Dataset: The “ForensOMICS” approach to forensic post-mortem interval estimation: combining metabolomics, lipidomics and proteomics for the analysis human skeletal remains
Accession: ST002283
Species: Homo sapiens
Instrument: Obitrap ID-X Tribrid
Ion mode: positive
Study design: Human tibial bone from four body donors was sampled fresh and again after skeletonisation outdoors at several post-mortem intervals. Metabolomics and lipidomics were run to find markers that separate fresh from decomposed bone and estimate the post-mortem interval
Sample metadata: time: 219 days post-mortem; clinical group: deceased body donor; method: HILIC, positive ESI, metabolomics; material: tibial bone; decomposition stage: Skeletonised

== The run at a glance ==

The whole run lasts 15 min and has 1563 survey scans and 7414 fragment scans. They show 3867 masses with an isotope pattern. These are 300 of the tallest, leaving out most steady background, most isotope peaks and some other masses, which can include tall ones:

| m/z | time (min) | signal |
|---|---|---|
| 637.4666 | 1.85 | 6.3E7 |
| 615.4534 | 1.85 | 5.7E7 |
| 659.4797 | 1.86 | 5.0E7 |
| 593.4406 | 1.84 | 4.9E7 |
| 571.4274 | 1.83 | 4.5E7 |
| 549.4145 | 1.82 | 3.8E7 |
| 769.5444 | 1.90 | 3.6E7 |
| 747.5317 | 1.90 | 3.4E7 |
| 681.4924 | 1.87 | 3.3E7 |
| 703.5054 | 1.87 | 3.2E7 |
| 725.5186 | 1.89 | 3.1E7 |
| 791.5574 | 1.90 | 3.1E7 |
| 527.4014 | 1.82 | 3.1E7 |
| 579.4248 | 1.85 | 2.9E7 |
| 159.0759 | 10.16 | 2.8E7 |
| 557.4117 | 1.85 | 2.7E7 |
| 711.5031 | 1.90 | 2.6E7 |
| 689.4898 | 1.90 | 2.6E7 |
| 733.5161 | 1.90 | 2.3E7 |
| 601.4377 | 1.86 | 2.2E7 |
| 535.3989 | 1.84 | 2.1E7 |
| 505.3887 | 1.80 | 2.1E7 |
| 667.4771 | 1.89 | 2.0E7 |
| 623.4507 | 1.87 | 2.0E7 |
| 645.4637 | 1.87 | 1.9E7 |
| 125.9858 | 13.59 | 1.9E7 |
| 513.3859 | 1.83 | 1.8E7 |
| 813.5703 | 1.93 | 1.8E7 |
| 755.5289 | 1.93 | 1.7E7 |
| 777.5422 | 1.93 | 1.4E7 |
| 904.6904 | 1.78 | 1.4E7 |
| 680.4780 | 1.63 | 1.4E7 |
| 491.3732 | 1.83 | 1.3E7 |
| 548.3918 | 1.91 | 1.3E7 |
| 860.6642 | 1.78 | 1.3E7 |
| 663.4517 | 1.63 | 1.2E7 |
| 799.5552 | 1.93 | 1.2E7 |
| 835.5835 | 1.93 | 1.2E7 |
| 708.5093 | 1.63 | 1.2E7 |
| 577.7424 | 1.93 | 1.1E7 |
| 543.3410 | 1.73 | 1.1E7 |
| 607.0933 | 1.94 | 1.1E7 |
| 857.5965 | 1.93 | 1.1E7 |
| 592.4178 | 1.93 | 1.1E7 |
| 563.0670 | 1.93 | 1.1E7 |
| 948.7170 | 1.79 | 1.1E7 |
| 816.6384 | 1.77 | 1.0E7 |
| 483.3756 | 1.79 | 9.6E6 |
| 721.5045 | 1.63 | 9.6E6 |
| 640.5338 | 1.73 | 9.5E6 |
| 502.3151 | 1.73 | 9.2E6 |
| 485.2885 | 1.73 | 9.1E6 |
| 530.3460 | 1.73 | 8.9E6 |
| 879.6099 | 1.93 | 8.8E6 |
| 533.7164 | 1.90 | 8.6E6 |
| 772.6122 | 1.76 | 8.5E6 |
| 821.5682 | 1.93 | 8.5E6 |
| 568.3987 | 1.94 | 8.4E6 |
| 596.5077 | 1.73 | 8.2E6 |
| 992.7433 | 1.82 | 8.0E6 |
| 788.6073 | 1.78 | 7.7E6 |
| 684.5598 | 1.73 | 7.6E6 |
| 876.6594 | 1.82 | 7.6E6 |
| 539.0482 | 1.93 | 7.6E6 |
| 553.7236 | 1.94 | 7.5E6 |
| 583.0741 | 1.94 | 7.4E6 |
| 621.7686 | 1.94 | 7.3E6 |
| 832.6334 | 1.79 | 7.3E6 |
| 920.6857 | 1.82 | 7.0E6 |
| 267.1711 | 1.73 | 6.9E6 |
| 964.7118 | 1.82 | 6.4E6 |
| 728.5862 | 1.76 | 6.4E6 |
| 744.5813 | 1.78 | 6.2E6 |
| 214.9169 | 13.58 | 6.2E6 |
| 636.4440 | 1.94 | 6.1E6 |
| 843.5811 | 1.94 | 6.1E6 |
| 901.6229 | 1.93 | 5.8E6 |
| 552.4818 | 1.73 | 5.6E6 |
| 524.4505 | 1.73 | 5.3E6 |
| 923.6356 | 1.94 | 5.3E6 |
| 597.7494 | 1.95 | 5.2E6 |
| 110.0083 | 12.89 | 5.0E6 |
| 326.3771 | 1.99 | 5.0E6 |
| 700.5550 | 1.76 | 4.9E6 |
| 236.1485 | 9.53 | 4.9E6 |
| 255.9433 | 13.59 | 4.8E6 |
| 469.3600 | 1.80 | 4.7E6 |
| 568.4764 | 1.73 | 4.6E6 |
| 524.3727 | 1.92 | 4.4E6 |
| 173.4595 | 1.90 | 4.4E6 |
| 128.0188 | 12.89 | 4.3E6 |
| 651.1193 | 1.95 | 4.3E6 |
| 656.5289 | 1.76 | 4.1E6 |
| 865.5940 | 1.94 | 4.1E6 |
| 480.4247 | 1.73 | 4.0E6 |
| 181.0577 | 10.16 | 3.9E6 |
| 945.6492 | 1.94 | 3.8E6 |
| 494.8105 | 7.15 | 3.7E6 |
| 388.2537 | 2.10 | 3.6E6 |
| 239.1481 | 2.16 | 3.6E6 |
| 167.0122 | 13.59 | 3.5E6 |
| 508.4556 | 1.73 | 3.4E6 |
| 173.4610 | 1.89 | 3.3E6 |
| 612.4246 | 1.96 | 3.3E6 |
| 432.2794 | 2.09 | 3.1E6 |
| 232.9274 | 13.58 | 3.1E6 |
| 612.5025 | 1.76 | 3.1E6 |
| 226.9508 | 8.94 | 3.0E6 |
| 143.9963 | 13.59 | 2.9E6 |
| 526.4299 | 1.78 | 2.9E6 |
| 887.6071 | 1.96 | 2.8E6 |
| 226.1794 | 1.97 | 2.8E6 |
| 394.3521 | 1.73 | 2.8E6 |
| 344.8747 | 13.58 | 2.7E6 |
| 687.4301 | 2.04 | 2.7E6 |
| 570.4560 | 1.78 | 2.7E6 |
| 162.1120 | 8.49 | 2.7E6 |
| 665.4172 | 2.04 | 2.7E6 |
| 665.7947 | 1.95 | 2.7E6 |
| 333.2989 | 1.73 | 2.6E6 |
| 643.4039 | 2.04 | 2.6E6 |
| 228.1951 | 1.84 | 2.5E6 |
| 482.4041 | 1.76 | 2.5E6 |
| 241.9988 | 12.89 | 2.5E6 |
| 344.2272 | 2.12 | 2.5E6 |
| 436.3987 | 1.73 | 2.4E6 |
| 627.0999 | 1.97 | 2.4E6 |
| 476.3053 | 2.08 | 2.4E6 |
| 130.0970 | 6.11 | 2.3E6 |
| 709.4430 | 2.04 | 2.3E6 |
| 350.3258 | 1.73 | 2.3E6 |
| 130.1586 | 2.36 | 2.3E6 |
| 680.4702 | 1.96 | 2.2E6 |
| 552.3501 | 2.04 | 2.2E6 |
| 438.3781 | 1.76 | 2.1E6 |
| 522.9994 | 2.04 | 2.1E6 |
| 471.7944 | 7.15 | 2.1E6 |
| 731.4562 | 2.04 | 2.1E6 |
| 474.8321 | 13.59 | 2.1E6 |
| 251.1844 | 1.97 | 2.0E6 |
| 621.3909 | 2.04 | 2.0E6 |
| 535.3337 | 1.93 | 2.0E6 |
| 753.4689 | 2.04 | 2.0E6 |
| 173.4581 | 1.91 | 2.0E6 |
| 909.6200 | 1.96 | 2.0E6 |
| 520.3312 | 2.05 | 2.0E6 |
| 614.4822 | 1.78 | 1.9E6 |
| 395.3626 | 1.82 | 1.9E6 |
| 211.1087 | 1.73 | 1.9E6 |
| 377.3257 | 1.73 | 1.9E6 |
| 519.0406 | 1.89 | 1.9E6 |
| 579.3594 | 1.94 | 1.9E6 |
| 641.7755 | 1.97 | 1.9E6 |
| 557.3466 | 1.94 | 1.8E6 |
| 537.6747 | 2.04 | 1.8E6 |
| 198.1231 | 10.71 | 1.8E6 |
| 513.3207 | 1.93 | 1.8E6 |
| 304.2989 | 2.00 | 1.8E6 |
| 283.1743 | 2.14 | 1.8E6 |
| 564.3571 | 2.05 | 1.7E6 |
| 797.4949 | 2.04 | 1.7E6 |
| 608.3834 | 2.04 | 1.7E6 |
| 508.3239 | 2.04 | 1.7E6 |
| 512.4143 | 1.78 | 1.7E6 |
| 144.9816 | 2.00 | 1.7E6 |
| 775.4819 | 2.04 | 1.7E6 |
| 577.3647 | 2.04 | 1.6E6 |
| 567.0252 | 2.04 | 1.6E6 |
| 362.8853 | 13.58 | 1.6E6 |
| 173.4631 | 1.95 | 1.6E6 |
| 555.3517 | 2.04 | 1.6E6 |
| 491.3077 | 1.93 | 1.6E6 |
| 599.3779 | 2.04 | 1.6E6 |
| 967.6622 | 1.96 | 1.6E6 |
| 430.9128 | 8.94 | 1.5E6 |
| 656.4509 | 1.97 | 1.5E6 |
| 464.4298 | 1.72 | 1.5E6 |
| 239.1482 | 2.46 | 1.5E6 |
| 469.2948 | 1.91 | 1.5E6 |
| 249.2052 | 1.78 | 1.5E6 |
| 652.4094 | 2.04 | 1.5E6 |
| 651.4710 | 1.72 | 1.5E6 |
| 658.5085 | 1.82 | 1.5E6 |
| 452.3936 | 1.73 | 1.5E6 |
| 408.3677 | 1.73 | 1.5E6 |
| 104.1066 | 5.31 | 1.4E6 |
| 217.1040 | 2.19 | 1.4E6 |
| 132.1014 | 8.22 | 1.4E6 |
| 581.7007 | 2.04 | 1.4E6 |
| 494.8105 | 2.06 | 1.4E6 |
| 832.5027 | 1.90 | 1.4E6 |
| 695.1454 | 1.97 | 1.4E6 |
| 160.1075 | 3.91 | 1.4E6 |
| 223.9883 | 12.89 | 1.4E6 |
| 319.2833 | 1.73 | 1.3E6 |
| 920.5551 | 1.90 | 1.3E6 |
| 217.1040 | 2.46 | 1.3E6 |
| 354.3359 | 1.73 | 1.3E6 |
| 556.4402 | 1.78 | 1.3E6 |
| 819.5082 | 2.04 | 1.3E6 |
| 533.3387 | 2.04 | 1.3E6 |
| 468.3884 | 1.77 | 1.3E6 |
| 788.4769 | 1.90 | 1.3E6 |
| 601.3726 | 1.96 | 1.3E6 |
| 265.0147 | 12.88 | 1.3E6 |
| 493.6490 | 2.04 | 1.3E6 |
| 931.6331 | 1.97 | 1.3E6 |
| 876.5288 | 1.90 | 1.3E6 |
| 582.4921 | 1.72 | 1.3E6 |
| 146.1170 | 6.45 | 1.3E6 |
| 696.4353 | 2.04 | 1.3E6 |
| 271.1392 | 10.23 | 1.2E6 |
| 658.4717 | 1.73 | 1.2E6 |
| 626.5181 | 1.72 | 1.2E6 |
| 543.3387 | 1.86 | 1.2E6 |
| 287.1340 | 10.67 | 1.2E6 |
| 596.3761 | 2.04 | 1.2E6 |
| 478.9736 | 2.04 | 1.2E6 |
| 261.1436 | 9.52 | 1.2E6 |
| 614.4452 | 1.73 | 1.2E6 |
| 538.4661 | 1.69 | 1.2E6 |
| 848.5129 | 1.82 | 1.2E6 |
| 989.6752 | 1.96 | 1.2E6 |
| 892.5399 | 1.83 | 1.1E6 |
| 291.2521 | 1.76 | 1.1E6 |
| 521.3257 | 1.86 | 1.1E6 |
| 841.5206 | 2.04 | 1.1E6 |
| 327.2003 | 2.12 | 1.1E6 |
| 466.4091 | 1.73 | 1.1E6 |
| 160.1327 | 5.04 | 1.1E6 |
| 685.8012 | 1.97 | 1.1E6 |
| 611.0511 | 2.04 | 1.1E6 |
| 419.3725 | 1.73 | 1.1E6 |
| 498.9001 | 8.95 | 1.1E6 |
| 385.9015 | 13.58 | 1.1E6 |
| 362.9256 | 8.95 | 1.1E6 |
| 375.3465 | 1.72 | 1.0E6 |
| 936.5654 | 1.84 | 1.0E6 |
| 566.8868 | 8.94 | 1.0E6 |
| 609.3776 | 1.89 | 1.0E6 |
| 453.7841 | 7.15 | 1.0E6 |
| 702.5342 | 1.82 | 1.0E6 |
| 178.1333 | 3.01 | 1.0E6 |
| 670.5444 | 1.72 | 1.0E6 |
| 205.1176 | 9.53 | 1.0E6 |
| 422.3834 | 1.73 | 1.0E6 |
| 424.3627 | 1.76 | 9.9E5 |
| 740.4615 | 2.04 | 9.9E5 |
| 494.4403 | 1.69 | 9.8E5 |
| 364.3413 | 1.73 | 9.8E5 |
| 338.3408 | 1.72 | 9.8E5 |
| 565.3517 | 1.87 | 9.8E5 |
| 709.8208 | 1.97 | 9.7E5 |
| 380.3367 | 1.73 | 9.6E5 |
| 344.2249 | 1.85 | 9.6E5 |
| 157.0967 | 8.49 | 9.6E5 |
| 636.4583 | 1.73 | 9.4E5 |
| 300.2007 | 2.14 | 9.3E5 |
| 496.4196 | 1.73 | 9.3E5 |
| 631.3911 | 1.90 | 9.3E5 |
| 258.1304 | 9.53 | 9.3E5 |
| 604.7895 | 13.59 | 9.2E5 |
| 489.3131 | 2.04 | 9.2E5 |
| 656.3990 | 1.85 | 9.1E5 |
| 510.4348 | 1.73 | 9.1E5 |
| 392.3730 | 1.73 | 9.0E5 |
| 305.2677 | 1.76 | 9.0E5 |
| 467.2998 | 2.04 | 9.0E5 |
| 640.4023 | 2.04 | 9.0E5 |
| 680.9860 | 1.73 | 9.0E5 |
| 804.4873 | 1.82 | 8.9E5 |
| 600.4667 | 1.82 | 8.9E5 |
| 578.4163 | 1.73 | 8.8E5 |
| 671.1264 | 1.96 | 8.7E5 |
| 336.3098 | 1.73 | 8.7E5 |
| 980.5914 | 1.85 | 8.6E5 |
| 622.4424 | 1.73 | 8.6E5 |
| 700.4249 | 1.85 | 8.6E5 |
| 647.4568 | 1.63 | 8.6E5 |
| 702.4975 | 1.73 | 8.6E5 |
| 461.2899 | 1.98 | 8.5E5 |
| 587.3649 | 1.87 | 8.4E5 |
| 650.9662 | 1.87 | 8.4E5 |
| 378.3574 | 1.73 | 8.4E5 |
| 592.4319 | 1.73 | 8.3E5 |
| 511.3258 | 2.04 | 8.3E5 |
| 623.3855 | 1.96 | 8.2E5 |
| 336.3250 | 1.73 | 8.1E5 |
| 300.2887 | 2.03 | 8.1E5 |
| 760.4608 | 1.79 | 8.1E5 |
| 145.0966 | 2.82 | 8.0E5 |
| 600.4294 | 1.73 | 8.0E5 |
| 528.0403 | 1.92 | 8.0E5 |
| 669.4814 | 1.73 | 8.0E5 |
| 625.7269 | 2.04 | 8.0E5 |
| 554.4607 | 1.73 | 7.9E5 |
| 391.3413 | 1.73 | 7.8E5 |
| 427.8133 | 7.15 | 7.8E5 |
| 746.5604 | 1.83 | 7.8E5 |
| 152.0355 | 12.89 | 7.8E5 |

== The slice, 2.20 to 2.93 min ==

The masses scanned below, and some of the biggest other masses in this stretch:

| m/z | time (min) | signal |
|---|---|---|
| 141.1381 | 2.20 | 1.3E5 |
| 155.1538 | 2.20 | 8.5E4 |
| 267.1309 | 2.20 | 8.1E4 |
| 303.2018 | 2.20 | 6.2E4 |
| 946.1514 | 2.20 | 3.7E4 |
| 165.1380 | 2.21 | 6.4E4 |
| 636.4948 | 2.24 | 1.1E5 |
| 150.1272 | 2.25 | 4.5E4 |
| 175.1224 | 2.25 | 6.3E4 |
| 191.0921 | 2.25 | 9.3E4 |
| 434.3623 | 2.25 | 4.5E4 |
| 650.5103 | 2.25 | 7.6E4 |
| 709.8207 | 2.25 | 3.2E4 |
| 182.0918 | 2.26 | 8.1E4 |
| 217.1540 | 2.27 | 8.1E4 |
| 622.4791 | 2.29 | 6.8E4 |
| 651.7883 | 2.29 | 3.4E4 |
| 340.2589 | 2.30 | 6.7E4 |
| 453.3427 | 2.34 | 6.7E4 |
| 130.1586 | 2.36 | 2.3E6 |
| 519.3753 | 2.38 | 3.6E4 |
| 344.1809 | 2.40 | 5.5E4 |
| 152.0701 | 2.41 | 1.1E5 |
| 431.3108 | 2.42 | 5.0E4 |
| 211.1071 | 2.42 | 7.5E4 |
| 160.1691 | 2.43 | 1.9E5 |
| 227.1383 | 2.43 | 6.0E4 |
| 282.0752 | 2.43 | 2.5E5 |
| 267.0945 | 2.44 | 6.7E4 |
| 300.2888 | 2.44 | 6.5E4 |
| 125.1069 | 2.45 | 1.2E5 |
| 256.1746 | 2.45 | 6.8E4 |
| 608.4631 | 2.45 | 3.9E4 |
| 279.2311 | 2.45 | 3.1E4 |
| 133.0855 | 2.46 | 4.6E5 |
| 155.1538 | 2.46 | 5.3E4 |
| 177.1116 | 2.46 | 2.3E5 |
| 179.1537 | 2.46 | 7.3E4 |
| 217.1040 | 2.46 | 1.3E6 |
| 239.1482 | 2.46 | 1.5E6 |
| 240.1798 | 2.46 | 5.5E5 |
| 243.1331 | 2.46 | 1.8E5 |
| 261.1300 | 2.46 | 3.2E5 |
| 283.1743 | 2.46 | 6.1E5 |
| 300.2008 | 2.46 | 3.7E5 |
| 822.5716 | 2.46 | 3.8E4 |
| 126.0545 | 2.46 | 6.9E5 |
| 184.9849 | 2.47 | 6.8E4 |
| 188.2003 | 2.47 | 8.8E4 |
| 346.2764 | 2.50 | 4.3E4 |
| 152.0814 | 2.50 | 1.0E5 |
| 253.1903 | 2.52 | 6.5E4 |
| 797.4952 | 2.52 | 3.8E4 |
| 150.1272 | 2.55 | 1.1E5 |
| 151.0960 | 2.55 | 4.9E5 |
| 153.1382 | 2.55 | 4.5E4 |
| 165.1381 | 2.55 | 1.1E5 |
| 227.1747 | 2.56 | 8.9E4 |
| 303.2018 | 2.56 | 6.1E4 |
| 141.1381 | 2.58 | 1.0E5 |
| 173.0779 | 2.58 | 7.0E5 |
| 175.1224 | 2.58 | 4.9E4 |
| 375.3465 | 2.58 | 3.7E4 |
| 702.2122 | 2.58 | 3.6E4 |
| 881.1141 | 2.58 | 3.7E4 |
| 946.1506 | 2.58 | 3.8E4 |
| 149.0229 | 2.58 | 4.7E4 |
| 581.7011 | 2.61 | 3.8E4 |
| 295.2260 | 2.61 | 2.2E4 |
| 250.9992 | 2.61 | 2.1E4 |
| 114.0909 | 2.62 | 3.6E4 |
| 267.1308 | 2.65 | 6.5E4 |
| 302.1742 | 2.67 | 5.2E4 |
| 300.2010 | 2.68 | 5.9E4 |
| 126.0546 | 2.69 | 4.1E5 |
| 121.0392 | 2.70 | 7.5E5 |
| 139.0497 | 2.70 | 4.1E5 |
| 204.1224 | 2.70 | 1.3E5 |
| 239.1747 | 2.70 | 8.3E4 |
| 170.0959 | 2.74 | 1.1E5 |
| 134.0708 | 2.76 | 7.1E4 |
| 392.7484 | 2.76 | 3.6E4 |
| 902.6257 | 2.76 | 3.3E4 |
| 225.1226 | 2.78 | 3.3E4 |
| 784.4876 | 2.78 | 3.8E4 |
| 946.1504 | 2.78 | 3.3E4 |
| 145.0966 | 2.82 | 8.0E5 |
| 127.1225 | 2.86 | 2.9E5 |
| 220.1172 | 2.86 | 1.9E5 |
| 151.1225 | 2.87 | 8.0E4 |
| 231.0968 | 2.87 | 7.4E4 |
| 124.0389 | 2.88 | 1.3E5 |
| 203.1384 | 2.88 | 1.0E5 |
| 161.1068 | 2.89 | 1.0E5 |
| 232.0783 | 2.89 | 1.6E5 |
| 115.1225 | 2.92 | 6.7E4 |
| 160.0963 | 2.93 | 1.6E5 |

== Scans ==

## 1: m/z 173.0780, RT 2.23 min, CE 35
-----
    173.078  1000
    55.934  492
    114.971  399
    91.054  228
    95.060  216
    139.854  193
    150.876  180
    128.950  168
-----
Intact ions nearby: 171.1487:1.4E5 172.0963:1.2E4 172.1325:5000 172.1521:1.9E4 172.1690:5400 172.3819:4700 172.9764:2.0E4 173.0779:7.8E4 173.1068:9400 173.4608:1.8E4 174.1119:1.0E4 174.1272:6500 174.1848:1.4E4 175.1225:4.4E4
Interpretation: Ion formula probably C6H14NaO4+. Another ion of the same compound would help confirm this. Some main peaks are unassigned, so the spectrum may be mixed.

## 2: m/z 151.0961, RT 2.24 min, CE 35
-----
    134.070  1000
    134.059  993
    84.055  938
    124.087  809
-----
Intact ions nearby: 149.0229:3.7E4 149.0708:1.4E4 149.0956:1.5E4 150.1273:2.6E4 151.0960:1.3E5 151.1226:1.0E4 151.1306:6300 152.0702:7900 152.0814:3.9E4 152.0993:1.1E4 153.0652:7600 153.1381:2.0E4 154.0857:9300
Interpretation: Ion formula probably C6H15O4+. Some main peaks are unassigned, so the spectrum may be mixed.

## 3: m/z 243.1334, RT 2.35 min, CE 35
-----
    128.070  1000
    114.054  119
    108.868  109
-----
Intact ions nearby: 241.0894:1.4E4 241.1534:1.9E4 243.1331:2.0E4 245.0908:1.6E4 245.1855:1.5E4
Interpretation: Ion C11H19N2O4+, likely [M+H]+ of C11H18N2O4; structure open. (p = 0.74).
Ranked candidates for C11H18N2O4 [M+H]+:
  1,3-dimorpholin-4-ylpropane-1,3-dione, O=C(CC(=O)N1CCOCC1)N1CCOCC1, p=11%
  something else, p=89%
Assigned peaks:
  m/z 114.054 C5H8NO2+ (loss of C6H11NO2)
  m/z 128.070 C6H10NO2+ (loss of C5H9NO2)

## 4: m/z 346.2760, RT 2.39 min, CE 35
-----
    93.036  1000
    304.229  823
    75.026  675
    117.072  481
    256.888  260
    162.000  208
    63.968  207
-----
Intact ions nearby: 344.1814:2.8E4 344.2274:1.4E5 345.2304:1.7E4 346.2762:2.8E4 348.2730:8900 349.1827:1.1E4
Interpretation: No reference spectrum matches. Formula candidates: C19H40NO2S+ 0.14. Precursor loses C3H6 to 304.229.

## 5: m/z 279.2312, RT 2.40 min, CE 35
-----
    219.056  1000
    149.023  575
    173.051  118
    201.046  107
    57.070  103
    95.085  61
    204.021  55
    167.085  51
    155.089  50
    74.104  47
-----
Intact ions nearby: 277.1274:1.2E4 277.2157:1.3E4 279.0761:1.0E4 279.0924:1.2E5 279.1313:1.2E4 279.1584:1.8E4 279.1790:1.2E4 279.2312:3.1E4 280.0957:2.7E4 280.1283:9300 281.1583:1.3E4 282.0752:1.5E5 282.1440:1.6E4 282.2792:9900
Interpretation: Ion formula C18H31O2+; adduct and structure open. This scan alone may not settle the call. Some main peaks are unassigned, so the spectrum may be mixed. The spectrum may be mixed.

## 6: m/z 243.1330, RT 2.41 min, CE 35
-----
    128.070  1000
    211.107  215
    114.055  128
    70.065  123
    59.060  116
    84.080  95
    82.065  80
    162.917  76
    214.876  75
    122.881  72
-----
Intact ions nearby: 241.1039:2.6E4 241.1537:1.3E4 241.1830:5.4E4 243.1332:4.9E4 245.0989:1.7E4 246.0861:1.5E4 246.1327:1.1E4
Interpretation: Ion C11H19N2O4+, likely [M+H]+ of C11H18N2O4; structure open. (p = 0.97).
Ranked candidates for C11H18N2O4 [M+H]+:
  COC(=O)N1CCCC1C(=O)N1CCOCC1, p=43%
  something else, p=57%
Assigned peaks:
  m/z 59.060 C2H7N2+ (loss of C9H12O4)
  m/z 70.065 C4H8N+ (loss of C7H11NO4)
  m/z 82.065 C5H8N+ (loss of C6H11NO4)
  m/z 84.080 C5H10N+ (loss of C6H9NO4)
  m/z 114.055 C5H8NO2+ (loss of C6H11NO2)
  m/z 128.070 C6H10NO2+ (loss of C5H9NO2)
  m/z 211.107 C10H15N2O3+ (loss of CH4O)

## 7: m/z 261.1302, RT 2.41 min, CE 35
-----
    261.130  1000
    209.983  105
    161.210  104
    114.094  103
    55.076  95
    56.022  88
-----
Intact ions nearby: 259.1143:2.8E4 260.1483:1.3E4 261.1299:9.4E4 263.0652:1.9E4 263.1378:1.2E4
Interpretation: Ion formula probably C10H22NaO6+. Another ion of the same compound would help confirm this.

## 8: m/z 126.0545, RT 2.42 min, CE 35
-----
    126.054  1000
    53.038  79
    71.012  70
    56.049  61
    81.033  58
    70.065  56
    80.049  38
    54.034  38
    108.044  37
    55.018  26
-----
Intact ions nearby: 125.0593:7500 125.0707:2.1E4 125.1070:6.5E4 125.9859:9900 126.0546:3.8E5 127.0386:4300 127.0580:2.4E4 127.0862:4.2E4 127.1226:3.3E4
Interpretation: Ion formula C6H8NO2+; adduct and structure open. (p = 1.00).
Assigned peaks:
  m/z 53.038 C4H5+ (loss of C2H3NO2)
  m/z 54.034 C3H4N+ (loss of C3H4O2)
  m/z 55.018 C3H3O+ (loss of C3H5NO)
  m/z 56.049 C3H6N+ (loss of C3H2O2)
  m/z 70.065 C4H8N+ (loss of C2O2)
  m/z 71.012 C3H3O2+ (loss of C3H5N)
  m/z 80.049 C5H6N+ (loss of CH2O2)
  m/z 81.033 C5H5O+ (loss of CH3NO)
  m/z 108.044 C6H6NO+ (loss of H2O)
  m/z 126.054 precursor

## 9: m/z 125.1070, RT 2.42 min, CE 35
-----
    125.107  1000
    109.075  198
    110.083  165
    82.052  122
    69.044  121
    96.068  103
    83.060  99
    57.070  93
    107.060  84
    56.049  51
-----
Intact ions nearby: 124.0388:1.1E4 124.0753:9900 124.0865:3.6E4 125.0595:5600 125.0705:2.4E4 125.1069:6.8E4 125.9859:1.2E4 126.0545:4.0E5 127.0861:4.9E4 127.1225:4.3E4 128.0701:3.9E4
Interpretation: Ion formula C7H13N2+; adduct and structure open. (p = 1.00).
Assigned peaks:
  m/z 56.049 C3H6N+ (loss of C4H7N)
  m/z 57.070 C4H9+ (loss of C3H4N2)
  m/z 69.044 C3H5N2+ (loss of C4H8)
  m/z 83.060 C4H7N2+ (loss of C3H6)
  m/z 109.075 C6H9N2+ (loss of CH4)
  m/z 125.107 precursor

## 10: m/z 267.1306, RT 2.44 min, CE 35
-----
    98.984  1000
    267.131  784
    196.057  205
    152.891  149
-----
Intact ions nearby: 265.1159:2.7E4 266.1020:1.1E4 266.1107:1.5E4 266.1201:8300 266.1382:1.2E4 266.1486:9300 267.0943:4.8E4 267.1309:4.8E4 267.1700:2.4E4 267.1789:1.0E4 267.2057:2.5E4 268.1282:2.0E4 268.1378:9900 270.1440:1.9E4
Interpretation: Ion formula probably C11H20N2NaO4+. (p = 0.51) The spectrum may be mixed.
Assigned peaks:
  m/z 196.057 C7H11NNaO4+ (loss of C4H9N)
  m/z 267.131 precursor

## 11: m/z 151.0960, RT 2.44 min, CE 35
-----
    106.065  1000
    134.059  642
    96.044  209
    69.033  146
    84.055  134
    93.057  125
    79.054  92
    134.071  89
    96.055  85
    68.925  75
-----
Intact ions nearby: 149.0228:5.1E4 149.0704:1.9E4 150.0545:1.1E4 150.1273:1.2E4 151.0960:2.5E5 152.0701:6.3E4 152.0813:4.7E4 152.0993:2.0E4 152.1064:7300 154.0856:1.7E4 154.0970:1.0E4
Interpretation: Ion formula probably C6H15O4+. This scan alone may not settle the call. Some main peaks are unassigned, so the spectrum may be mixed.

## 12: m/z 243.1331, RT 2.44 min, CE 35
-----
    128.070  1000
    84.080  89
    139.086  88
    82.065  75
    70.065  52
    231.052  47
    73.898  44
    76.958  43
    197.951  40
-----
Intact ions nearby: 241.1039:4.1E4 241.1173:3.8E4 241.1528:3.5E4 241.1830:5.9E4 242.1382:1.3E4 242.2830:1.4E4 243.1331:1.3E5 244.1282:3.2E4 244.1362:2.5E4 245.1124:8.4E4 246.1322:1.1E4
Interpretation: Ion C11H19N2O4+, likely [M+H]+ of C11H18N2O4; structure open. (p = 0.82).
Assigned peaks:
  m/z 70.065 C4H8N+ (loss of C7H11NO4)
  m/z 82.065 C5H8N+ (loss of C6H11NO4)
  m/z 84.080 C5H10N+ (loss of C6H9NO4)
  m/z 128.070 C6H10NO2+ (loss of C5H9NO2)
  m/z 139.086 C7H11N2O+ (loss of C4H8O3)

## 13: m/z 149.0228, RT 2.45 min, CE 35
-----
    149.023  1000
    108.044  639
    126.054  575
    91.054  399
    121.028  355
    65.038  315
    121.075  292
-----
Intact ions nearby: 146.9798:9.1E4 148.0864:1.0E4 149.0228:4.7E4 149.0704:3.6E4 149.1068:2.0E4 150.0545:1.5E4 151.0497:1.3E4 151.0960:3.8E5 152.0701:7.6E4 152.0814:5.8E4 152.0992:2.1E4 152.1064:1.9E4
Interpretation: Ion formula probably C8H5O3+. This scan alone may not settle the call. The spectrum may be mixed.

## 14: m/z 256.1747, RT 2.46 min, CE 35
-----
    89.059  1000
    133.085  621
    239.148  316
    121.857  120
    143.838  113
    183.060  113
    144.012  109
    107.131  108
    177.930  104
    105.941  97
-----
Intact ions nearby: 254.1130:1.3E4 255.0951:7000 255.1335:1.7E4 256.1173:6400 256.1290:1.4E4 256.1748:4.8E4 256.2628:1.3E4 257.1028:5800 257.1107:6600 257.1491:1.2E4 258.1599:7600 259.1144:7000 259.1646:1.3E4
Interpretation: Elutes with scan 7, and together they fit one molecule, C10H22O6, as [M+Na]+ there and [M+NH4]+ here. Likely pentaethylene glycol, OCCOCCOCCOCCOCCO (C10H22O6, [M+NH4]+). (p = 0.87).
Ranked candidates for C10H22O6 [M+NH4]+:
  pentaethylene glycol, OCCOCCOCCOCCOCCO, p=87%
  something else, p=13%
Assigned peaks:
  m/z 89.059 C4H9O2+ from *CCOCCO
  m/z 133.085 C6H13O3+ from *CCOCCOCCO
  m/z 239.148 C10H23O6+ (loss of NH3)

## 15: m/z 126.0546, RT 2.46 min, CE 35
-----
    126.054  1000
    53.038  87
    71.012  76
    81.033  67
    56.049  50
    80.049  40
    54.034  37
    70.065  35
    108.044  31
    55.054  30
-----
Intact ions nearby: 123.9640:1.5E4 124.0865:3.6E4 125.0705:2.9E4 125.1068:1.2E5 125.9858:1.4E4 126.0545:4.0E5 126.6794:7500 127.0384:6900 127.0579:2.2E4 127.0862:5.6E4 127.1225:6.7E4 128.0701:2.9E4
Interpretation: Ion formula C6H8NO2+; adduct and structure open. (p = 1.00).
Assigned peaks:
  m/z 53.038 C4H5+ (loss of C2H3NO2)
  m/z 54.034 C3H4N+ (loss of C3H4O2)
  m/z 55.054 C4H7+ (loss of C2HNO2)
  m/z 56.049 C3H6N+ (loss of C3H2O2)
  m/z 70.065 C4H8N+ (loss of C2O2)
  m/z 71.012 C3H3O2+ (loss of C3H5N)
  m/z 80.049 C5H6N+ (loss of CH2O2)
  m/z 81.033 C5H5O+ (loss of CH3NO)
  m/z 108.044 C6H6NO+ (loss of H2O)
  m/z 126.054 precursor

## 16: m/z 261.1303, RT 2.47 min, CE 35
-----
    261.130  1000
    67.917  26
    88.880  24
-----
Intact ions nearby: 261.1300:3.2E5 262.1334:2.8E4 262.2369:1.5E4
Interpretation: Elutes with scan 14, and the two masses fit one molecule, C10H22O6, as [M+NH4]+ there and [M+Na]+ here. The ion is then C10H22NaO6+.

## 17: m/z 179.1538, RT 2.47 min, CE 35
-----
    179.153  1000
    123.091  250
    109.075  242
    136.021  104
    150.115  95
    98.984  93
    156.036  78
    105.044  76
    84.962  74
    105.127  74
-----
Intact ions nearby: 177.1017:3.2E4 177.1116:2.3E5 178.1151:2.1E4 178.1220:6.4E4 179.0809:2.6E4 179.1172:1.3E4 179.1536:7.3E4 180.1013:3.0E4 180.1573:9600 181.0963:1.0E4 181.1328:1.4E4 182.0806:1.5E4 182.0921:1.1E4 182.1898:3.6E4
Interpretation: Ion formula C11H19N2+; adduct and structure open. This scan alone may not settle the call. (p = 0.91).
Ranked candidates for C11H18N2 [M+H]+:
  Cc1cnc(C)c(CCC(C)C)n1, p=21%
  3-ethyl-6,6-dimethyl-1,4,5,7-tetrahydroindazole, CCc1n[nH]c2c1CCC(C)(C)C2, p=3%
  something else, p=76%
Assigned peaks:
  m/z 109.075 C6H9N2+ (loss of C5H10)
  m/z 123.091 C7H11N2+ (loss of C4H8)
  m/z 150.115 C9H14N2+•
  m/z 179.153 precursor

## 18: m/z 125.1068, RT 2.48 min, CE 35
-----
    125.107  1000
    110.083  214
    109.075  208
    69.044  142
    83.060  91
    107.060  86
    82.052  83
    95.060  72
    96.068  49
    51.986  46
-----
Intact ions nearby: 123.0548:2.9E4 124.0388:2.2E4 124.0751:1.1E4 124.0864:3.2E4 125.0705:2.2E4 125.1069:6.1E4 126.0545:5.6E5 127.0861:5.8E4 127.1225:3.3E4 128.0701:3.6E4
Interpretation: Ion formula C7H13N2+; adduct and structure open. (p = 1.00).
Assigned peaks:
  m/z 69.044 C3H5N2+ (loss of C4H8)
  m/z 83.060 C4H7N2+ (loss of C3H6)
  m/z 95.060 C5H7N2+ (loss of C2H6)
  m/z 109.075 C6H9N2+ (loss of CH4)
  m/z 125.107 precursor

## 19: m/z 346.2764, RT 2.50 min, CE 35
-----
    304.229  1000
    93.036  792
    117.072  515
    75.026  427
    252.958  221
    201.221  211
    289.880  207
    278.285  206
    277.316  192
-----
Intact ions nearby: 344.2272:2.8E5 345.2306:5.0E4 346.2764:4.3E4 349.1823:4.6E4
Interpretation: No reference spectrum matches. Formula candidates: C19H40NO2S+ 0.13. Precursor loses C3H6 to 304.229.

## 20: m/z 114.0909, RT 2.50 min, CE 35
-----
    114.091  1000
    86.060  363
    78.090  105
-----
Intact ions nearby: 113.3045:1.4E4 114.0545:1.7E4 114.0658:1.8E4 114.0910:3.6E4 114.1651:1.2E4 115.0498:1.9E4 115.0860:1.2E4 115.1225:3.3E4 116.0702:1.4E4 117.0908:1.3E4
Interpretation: Ion C6H12NO+, likely [M+H]+ of C6H11NO; structure open. This scan alone may not settle the call. (p = 0.75) The spectrum may be mixed.
Ranked candidates for C6H11NO [M+H]+:
  Caprolactam, OC1=NCCCCC1, p=23%
  3-propyl-2,5-dihydro-1,2-oxazole, CCCC1=CCON1, p=3%
  something else, p=74%
Assigned peaks:
  m/z 86.060 C4H8NO+ (loss of C2H4)
  m/z 114.091 precursor

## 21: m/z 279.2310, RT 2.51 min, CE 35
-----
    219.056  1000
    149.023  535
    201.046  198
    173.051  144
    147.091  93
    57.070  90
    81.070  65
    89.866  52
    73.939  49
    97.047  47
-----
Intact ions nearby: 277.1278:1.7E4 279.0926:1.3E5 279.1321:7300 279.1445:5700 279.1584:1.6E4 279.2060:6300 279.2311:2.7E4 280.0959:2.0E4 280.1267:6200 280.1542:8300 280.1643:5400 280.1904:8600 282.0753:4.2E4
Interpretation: Ion formula C18H31O2+; adduct and structure open. This scan alone may not settle the call. Some main peaks are unassigned, so the spectrum may be mixed. The spectrum may be mixed.

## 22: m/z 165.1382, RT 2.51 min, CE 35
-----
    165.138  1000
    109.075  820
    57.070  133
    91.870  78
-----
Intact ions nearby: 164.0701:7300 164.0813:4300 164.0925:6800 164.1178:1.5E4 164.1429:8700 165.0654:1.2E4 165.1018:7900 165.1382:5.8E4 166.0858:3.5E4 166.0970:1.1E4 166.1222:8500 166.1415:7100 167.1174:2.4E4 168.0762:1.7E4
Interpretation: Ion C10H17N2+, likely [M+H]+ of C10H16N2; structure open. (p = 0.79).
Ranked candidates for C10H16N2 [M+H]+:
  2-methyl-N-(pyridin-2-ylmethyl)propan-2-amine, CC(C)(C)NCc1ccccn1, p=12%
  N-(pyridin-2-ylmethyl)butan-1-amine, CCCCNCc1ccccn1, p=5%
  N-tert-butyl-1-methylpyridin-4-imine, Cn1ccc(=NC(C)(C)C)cc1, p=4%
  something else, p=79%
Assigned peaks:
  m/z 57.070 C4H9+ (loss of C6H8N2)
  m/z 109.075 C6H9N2+ (loss of C4H8)
  m/z 165.138 precursor

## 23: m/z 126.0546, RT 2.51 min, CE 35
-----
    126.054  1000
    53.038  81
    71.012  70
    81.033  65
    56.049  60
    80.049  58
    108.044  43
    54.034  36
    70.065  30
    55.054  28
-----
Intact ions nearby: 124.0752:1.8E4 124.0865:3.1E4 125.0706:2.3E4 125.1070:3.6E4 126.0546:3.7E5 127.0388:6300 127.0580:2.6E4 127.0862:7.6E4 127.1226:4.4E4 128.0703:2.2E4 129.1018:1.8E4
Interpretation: Ion formula C6H8NO2+; adduct and structure open. (p = 1.00).
Assigned peaks:
  m/z 53.038 C4H5+ (loss of C2H3NO2)
  m/z 54.034 C3H4N+ (loss of C3H4O2)
  m/z 55.054 C4H7+ (loss of C2HNO2)
  m/z 56.049 C3H6N+ (loss of C3H2O2)
  m/z 70.065 C4H8N+ (loss of C2O2)
  m/z 71.012 C3H3O2+ (loss of C3H5N)
  m/z 80.049 C5H6N+ (loss of CH2O2)
  m/z 81.033 C5H5O+ (loss of CH3NO)
  m/z 108.044 C6H6NO+ (loss of H2O)
  m/z 126.054 precursor

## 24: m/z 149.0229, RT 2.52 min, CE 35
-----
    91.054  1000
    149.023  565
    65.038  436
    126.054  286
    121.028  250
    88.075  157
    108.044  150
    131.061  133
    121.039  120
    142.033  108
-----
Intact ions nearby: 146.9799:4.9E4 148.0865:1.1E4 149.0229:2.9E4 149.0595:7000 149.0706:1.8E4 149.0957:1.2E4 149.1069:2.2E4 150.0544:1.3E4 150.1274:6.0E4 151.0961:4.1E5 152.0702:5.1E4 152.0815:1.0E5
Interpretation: Ion formula probably C8H5O3+. The spectrum may be mixed.

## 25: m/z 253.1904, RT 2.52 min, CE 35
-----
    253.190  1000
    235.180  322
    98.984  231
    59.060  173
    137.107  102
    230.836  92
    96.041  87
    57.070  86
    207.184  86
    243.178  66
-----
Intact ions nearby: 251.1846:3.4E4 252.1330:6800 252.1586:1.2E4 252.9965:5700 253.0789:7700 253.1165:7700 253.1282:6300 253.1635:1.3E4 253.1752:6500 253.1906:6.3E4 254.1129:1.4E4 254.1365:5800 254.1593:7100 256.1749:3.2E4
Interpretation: Ion formula probably C14H25N2O2+. (p = 0.70).
Assigned peaks:
  m/z 57.070 C4H9+ (loss of C10H16N2O2)
  m/z 59.060 C2H7N2+ (loss of C12H18O2)
  m/z 137.107 C8H13N2+ (loss of C6H12O2)
  m/z 207.184 C13H23N2+ (loss of CH2O2)
  m/z 235.180 C14H23N2O+ (loss of H2O)
  m/z 253.190 precursor

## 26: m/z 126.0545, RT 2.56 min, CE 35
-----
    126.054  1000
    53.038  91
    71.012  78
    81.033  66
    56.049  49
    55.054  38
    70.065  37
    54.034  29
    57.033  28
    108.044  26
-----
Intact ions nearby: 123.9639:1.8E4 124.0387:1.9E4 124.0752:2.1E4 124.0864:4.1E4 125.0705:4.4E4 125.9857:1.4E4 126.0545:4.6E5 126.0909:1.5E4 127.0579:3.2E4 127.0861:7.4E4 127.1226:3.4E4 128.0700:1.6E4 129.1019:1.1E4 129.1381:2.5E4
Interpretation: Ion formula C6H8NO2+; adduct and structure open. (p = 1.00).
Assigned peaks:
  m/z 53.038 C4H5+ (loss of C2H3NO2)
  m/z 54.034 C3H4N+ (loss of C3H4O2)
  m/z 55.054 C4H7+ (loss of C2HNO2)
  m/z 56.049 C3H6N+ (loss of C3H2O2)
  m/z 57.033 C3H5O+ (loss of C3H3NO)
  m/z 70.065 C4H8N+ (loss of C2O2)
  m/z 71.012 C3H3O2+ (loss of C3H5N)
  m/z 81.033 C5H5O+ (loss of CH3NO)
  m/z 108.044 C6H6NO+ (loss of H2O)
  m/z 126.054 precursor

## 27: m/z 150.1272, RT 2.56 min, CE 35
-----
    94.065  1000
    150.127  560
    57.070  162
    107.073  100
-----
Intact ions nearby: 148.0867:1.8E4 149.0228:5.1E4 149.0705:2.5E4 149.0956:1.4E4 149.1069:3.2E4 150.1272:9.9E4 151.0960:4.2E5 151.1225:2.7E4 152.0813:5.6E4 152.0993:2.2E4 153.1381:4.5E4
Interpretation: Ion formula C10H16N+; adduct and structure open. (p = 0.99).
Assigned peaks:
  m/z 57.070 C4H9+ (loss of C6H7N)
  m/z 94.065 C6H8N+ (loss of C4H8)
  m/z 107.073 C7H9N+•
  m/z 150.127 precursor

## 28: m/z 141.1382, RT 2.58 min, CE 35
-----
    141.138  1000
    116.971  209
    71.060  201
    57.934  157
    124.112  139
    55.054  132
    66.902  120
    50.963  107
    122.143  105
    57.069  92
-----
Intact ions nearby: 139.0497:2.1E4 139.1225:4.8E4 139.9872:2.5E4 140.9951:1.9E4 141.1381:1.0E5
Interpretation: Ion formula probably C8H17N2+.

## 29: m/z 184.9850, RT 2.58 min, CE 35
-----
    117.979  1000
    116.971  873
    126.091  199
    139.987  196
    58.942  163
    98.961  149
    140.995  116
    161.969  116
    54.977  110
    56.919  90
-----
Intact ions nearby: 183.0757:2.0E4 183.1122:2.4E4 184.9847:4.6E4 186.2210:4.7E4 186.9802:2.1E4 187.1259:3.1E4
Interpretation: Likely inorganic or metal-containing ion. (p = 0.80)

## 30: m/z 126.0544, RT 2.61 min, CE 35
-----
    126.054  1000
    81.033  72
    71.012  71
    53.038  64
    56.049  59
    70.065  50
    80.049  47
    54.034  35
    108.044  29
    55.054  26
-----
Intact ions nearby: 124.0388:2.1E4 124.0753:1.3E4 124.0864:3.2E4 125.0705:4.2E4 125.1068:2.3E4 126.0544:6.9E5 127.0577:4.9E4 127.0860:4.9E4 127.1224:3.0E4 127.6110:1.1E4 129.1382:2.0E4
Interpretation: Ion formula C6H8NO2+; adduct and structure open. (p = 1.00).
Assigned peaks:
  m/z 53.038 C4H5+ (loss of C2H3NO2)
  m/z 54.034 C3H4N+ (loss of C3H4O2)
  m/z 55.054 C4H7+ (loss of C2HNO2)
  m/z 56.049 C3H6N+ (loss of C3H2O2)
  m/z 70.065 C4H8N+ (loss of C2O2)
  m/z 71.012 C3H3O2+ (loss of C3H5N)
  m/z 80.049 C5H6N+ (loss of CH2O2)
  m/z 81.033 C5H5O+ (loss of CH3NO)
  m/z 108.044 C6H6NO+ (loss of H2O)
  m/z 126.054 precursor

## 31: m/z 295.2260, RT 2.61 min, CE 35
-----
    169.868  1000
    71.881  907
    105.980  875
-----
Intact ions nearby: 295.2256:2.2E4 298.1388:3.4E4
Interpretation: Ion formula C18H31O3+; adduct and structure open. This scan alone may not settle the call. Some main peaks are unassigned, so the spectrum may be mixed.

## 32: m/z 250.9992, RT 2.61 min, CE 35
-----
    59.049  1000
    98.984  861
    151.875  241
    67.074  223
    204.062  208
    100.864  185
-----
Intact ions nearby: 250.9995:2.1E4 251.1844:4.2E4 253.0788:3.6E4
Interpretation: [M+H]+ of C6H13Cl2O4P; best candidate, uncertain: Bis-(1-chloro-2-propyl) phosphate, CC(CCl)OP(=O)(O)OC(C)CCl. (p = 0.65) The spectrum may be mixed.
Ranked candidates for C6H13Cl2O4P [M+H]+:
  Bis-(1-chloro-2-propyl) phosphate, CC(CCl)OP(=O)(O)OC(C)CCl, p=65%
  something else, p=35%
Assigned peaks:
  m/z 59.049 C3H7O+ (loss of C3H7Cl2O3P)

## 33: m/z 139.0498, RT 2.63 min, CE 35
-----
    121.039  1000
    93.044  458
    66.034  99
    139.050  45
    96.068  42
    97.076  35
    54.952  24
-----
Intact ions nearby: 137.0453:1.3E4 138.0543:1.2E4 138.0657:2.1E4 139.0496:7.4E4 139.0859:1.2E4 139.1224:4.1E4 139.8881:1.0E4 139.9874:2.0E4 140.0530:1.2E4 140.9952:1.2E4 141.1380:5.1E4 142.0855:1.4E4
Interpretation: Likely Urocanic acid, O=C(O)C=Cc1cnc[nH]1 or a close isomer (C6H6N2O2, [M+H]+). (p = 0.73).
Ranked candidates for C6H6N2O2 [M+H]+:
  Urocanic acid, O=C(O)C=Cc1cnc[nH]1, p=39%
  something else, p=61%
Assigned peaks:
  m/z 66.034 C4H4N+ (loss of C2H3NO2)
  m/z 93.044 C5H5N2+ (loss of CH2O2)
  m/z 121.039 C6H5N2O+ (loss of H2O)
  m/z 139.050 precursor

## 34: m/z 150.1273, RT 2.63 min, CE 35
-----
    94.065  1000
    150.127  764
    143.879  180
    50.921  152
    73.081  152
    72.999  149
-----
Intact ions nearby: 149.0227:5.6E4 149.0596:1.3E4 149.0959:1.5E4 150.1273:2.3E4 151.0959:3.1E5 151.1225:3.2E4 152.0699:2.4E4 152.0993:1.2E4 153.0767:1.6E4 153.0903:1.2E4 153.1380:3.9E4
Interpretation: Ion formula C10H16N+; adduct and structure open. (p = 0.99).
Assigned peaks:
  m/z 94.065 C6H8N+ (loss of C4H8)
  m/z 150.127 precursor

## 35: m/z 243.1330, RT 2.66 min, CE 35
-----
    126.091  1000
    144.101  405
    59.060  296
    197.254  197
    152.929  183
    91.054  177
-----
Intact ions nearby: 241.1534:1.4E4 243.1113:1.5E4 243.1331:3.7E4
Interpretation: Ion formula C11H19N2O4+; adduct and structure open. (p = 0.98).
Assigned peaks:
  m/z 59.060 C2H7N2+ (loss of C9H12O4)
  m/z 91.054 C7H7+ (loss of C4H12N2O4)
  m/z 126.091 C7H12NO+ (loss of C4H7NO3)
  m/z 144.101 C7H14NO2+ (loss of C4H5NO2)

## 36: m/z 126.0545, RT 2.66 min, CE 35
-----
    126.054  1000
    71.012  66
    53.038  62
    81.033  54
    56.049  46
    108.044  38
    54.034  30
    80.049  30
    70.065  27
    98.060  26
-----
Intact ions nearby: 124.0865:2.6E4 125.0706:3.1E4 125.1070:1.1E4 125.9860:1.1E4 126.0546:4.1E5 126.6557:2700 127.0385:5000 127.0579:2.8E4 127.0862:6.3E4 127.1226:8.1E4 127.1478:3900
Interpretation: Ion formula C6H8NO2+; adduct and structure open. (p = 1.00).
Assigned peaks:
  m/z 53.038 C4H5+ (loss of C2H3NO2)
  m/z 54.034 C3H4N+ (loss of C3H4O2)
  m/z 56.049 C3H6N+ (loss of C3H2O2)
  m/z 70.065 C4H8N+ (loss of C2O2)
  m/z 71.012 C3H3O2+ (loss of C3H5N)
  m/z 80.049 C5H6N+ (loss of CH2O2)
  m/z 81.033 C5H5O+ (loss of CH3NO)
  m/z 98.060 C5H8NO+ (loss of CO)
  m/z 108.044 C6H6NO+ (loss of H2O)
  m/z 126.054 precursor

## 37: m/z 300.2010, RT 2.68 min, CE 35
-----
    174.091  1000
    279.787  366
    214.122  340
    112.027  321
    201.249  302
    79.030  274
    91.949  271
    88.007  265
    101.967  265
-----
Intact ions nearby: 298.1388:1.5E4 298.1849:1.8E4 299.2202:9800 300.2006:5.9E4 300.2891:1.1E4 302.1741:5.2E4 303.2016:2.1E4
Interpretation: Ion formula C12H30NO7+; adduct and structure open. This scan alone may not settle the call. Some main peaks are unassigned, so the spectrum may be mixed.

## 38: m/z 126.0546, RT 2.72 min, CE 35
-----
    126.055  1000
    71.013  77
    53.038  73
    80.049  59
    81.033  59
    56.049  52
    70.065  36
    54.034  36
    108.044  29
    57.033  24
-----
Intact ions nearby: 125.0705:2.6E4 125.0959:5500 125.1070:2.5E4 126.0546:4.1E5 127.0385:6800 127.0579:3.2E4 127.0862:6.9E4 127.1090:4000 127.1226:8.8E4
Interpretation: Ion formula C6H8NO2+; adduct and structure open. (p = 1.00).
Assigned peaks:
  m/z 53.038 C4H5+ (loss of C2H3NO2)
  m/z 54.034 C3H4N+ (loss of C3H4O2)
  m/z 56.049 C3H6N+ (loss of C3H2O2)
  m/z 57.033 C3H5O+ (loss of C3H3NO)
  m/z 70.065 C4H8N+ (loss of C2O2)
  m/z 71.013 C3H3O2+ (loss of C3H5N)
  m/z 80.049 C5H6N+ (loss of CH2O2)
  m/z 81.033 C5H5O+ (loss of CH3NO)
  m/z 108.044 C6H6NO+ (loss of H2O)
  m/z 126.055 precursor

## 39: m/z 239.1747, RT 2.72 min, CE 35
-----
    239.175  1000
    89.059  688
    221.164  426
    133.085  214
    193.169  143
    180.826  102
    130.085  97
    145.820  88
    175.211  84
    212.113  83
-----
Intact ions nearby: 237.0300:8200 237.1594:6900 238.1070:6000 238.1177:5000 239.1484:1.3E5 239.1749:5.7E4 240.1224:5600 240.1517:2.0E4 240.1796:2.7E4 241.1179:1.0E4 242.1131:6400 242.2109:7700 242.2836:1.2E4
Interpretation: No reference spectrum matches. No confident formula. Precursor loses H2O to 221.164. The spectrum may be mixed.

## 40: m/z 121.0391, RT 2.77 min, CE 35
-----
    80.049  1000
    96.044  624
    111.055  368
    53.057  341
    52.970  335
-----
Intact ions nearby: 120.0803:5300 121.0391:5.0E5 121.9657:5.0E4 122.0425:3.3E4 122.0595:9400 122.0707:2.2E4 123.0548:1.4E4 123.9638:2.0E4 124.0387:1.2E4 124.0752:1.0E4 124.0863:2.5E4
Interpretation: Appears at about the same time as scan 33, and together they fit one molecule, C6H6N2O2, as [M+H]+ there and [M+H-H2O]+ here. The ion is then C6H5N2O+.

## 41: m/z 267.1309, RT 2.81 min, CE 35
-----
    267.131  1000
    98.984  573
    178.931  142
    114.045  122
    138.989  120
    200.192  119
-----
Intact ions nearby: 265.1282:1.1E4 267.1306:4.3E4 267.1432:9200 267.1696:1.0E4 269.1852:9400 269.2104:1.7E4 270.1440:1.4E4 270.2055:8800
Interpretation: Ion formula probably C11H20N2NaO4+. This scan alone may not settle the call. (p = 0.87)

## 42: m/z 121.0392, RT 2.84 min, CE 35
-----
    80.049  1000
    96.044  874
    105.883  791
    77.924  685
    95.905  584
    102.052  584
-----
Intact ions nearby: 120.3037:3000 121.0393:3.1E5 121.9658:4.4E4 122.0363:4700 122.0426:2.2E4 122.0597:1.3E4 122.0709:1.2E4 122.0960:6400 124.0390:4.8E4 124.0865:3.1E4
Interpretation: This mass peaks at the same time as that of scan 33, and the two masses fit one molecule, C6H6N2O2, as [M+H]+ there and [M+H-H2O]+ here. That would make the ion C6H5N2O+.

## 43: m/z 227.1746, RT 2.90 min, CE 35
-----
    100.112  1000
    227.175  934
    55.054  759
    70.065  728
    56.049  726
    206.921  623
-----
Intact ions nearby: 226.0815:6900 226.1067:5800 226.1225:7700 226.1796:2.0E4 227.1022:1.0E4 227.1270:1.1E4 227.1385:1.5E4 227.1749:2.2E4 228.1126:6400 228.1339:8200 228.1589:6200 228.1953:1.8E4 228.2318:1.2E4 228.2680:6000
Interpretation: Ion C12H23N2O2+, likely [M+H]+ of C12H22N2O2; structure open. (p = 0.76) The spectrum may be mixed.
Assigned peaks:
  m/z 55.054 C4H7+ (loss of C8H16N2O2)
  m/z 56.049 C3H6N+ (loss of C9H17NO2)
  m/z 70.065 C4H8N+ (loss of C8H15NO2)
  m/z 100.112 C6H14N+ (loss of C6H9NO2)
  m/z 227.175 precursor

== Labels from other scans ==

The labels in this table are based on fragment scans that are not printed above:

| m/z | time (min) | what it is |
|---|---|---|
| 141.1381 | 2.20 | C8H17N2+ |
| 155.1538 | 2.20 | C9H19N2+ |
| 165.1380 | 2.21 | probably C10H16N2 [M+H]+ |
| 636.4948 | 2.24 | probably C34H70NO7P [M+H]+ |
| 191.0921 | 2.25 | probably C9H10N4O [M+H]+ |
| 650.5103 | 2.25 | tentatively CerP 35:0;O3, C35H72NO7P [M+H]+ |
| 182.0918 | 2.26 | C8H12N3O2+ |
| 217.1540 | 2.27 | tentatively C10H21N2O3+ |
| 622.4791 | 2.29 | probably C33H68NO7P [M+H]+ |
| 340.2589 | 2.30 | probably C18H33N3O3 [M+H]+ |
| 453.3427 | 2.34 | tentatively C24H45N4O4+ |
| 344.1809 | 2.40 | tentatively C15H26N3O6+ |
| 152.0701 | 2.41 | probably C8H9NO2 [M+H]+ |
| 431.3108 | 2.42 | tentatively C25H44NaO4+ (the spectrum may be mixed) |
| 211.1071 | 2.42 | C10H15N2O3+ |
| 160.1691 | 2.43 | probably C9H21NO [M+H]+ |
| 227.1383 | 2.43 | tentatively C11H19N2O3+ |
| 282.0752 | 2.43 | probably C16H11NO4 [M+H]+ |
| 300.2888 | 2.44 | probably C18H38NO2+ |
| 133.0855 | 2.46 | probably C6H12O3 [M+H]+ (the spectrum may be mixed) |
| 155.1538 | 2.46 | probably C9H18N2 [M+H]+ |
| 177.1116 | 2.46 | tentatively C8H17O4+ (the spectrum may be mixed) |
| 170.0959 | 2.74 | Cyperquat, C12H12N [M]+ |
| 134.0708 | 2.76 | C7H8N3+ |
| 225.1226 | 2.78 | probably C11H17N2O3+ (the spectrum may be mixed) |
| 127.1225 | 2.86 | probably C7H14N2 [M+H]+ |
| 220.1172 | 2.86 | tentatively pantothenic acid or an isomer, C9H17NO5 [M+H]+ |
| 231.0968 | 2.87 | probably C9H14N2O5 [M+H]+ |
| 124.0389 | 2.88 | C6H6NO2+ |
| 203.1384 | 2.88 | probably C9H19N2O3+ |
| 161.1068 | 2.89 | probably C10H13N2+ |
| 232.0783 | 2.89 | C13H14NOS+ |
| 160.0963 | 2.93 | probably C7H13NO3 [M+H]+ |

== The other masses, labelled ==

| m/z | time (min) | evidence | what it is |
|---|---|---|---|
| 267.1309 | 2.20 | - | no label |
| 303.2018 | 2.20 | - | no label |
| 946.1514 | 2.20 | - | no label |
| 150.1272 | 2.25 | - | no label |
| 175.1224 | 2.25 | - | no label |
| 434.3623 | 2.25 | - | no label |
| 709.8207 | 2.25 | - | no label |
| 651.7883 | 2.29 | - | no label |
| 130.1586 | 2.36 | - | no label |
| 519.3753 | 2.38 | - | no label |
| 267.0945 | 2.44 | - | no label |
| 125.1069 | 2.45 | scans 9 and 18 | C7H13N2+ |
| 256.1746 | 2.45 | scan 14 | likely pentaethylene glycol, C10H22O6 [M+NH4]+, usually a lab contaminant |
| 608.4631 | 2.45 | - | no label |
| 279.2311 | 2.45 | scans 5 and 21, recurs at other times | probably C18H31O2+ (the spectrum may be mixed) (perhaps background, or a peak's tail) |
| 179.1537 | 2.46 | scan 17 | probably C11H19N2+ |
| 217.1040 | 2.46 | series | likely a PEG-type polymer or detergent, one of a series 44.026 Da apart in neutral mass |
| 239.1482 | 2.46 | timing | probably [M+H]+ of the molecule that gives 256.1746 (likely pentaethylene glycol), usually a lab contaminant |
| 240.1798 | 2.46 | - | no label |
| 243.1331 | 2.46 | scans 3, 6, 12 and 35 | probably C11H18N2O4 [M+H]+ |
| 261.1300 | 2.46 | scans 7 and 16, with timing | probably [M+Na]+ of the molecule that gives 256.1746 (likely pentaethylene glycol), usually a lab contaminant |
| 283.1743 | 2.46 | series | likely a PEG-type polymer or detergent, one of a series 44.026 Da apart in neutral mass |
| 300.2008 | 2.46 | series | likely a PEG-type polymer or detergent, one of a series 44.026 Da apart in neutral mass |
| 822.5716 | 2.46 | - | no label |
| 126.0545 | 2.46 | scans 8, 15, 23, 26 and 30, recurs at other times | C6H8NO2+ (perhaps background, or a peak's tail) |
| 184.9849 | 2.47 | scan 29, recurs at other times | probably an inorganic or metal-containing ion (perhaps background, or a peak's tail) |
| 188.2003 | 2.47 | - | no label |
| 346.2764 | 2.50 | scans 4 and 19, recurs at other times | no label (perhaps background, or a peak's tail) |
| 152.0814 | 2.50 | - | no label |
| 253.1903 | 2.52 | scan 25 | tentatively C14H25N2O2+ |
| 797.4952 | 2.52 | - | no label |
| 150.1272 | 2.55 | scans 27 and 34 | C10H16N+ |
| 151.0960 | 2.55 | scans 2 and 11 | tentatively C6H15O4+ (the spectrum may be mixed) |
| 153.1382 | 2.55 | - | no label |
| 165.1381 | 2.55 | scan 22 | probably C10H16N2 [M+H]+ |
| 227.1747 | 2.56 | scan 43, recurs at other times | probably C12H22N2O2 [M+H]+ (the spectrum may be mixed) (perhaps background, or a peak's tail) |
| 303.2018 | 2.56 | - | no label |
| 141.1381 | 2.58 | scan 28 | tentatively C8H17N2+ |
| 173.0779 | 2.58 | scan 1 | tentatively C6H14NaO4+ (the spectrum may be mixed), in a PEG-type series, so probably a contaminant |
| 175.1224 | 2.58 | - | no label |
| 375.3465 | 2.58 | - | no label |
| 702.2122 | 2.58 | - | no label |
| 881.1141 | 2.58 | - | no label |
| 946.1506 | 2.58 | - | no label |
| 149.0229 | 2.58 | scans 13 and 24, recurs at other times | tentatively C8H5O3+ (the spectrum may be mixed) (perhaps background, or a peak's tail) |
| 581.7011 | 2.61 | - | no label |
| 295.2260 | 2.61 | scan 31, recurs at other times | probably C18H31O3+ (the spectrum may be mixed) (perhaps background, or a peak's tail) |
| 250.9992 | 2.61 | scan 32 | tentatively Bis-(1-chloro-2-propyl) phosphate, C6H13Cl2O4P [M+H]+ (the spectrum may be mixed), usually a lab contaminant |
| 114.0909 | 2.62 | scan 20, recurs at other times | probably C6H11NO [M+H]+ (the spectrum may be mixed) (perhaps background, or a peak's tail) |
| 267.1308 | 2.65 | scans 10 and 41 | tentatively C11H20N2NaO4+ (the spectrum may be mixed) |
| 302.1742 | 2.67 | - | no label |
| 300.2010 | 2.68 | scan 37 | probably C12H30NO7+ (the spectrum may be mixed) |
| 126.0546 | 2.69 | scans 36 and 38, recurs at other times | C6H8NO2+ (perhaps background, or a peak's tail) |
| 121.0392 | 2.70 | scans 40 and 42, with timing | probably [M+H-H2O]+ of the molecule that gives 139.0497 (likely Urocanic acid or an isomer) |
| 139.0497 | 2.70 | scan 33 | likely Urocanic acid or an isomer, C6H6N2O2 [M+H]+ |
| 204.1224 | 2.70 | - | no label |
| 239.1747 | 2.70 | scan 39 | no label |
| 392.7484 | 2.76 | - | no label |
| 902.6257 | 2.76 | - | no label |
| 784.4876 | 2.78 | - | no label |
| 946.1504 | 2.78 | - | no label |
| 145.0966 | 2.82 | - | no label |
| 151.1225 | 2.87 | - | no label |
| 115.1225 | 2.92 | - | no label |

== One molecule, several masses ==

- At 2.45 min, 3 masses probably come from one molecule, likely pentaethylene glycol (C10H22O6), usually a lab contaminant: 256.1746 [M+NH4]+, 239.1482 [M+H]+ and 261.1300 [M+Na]+.
- At 2.70 min, 2 masses probably come from one molecule, likely Urocanic acid or an isomer (C6H6N2O2): 139.0497 [M+H]+ and 121.0392 [M+H-H2O]+.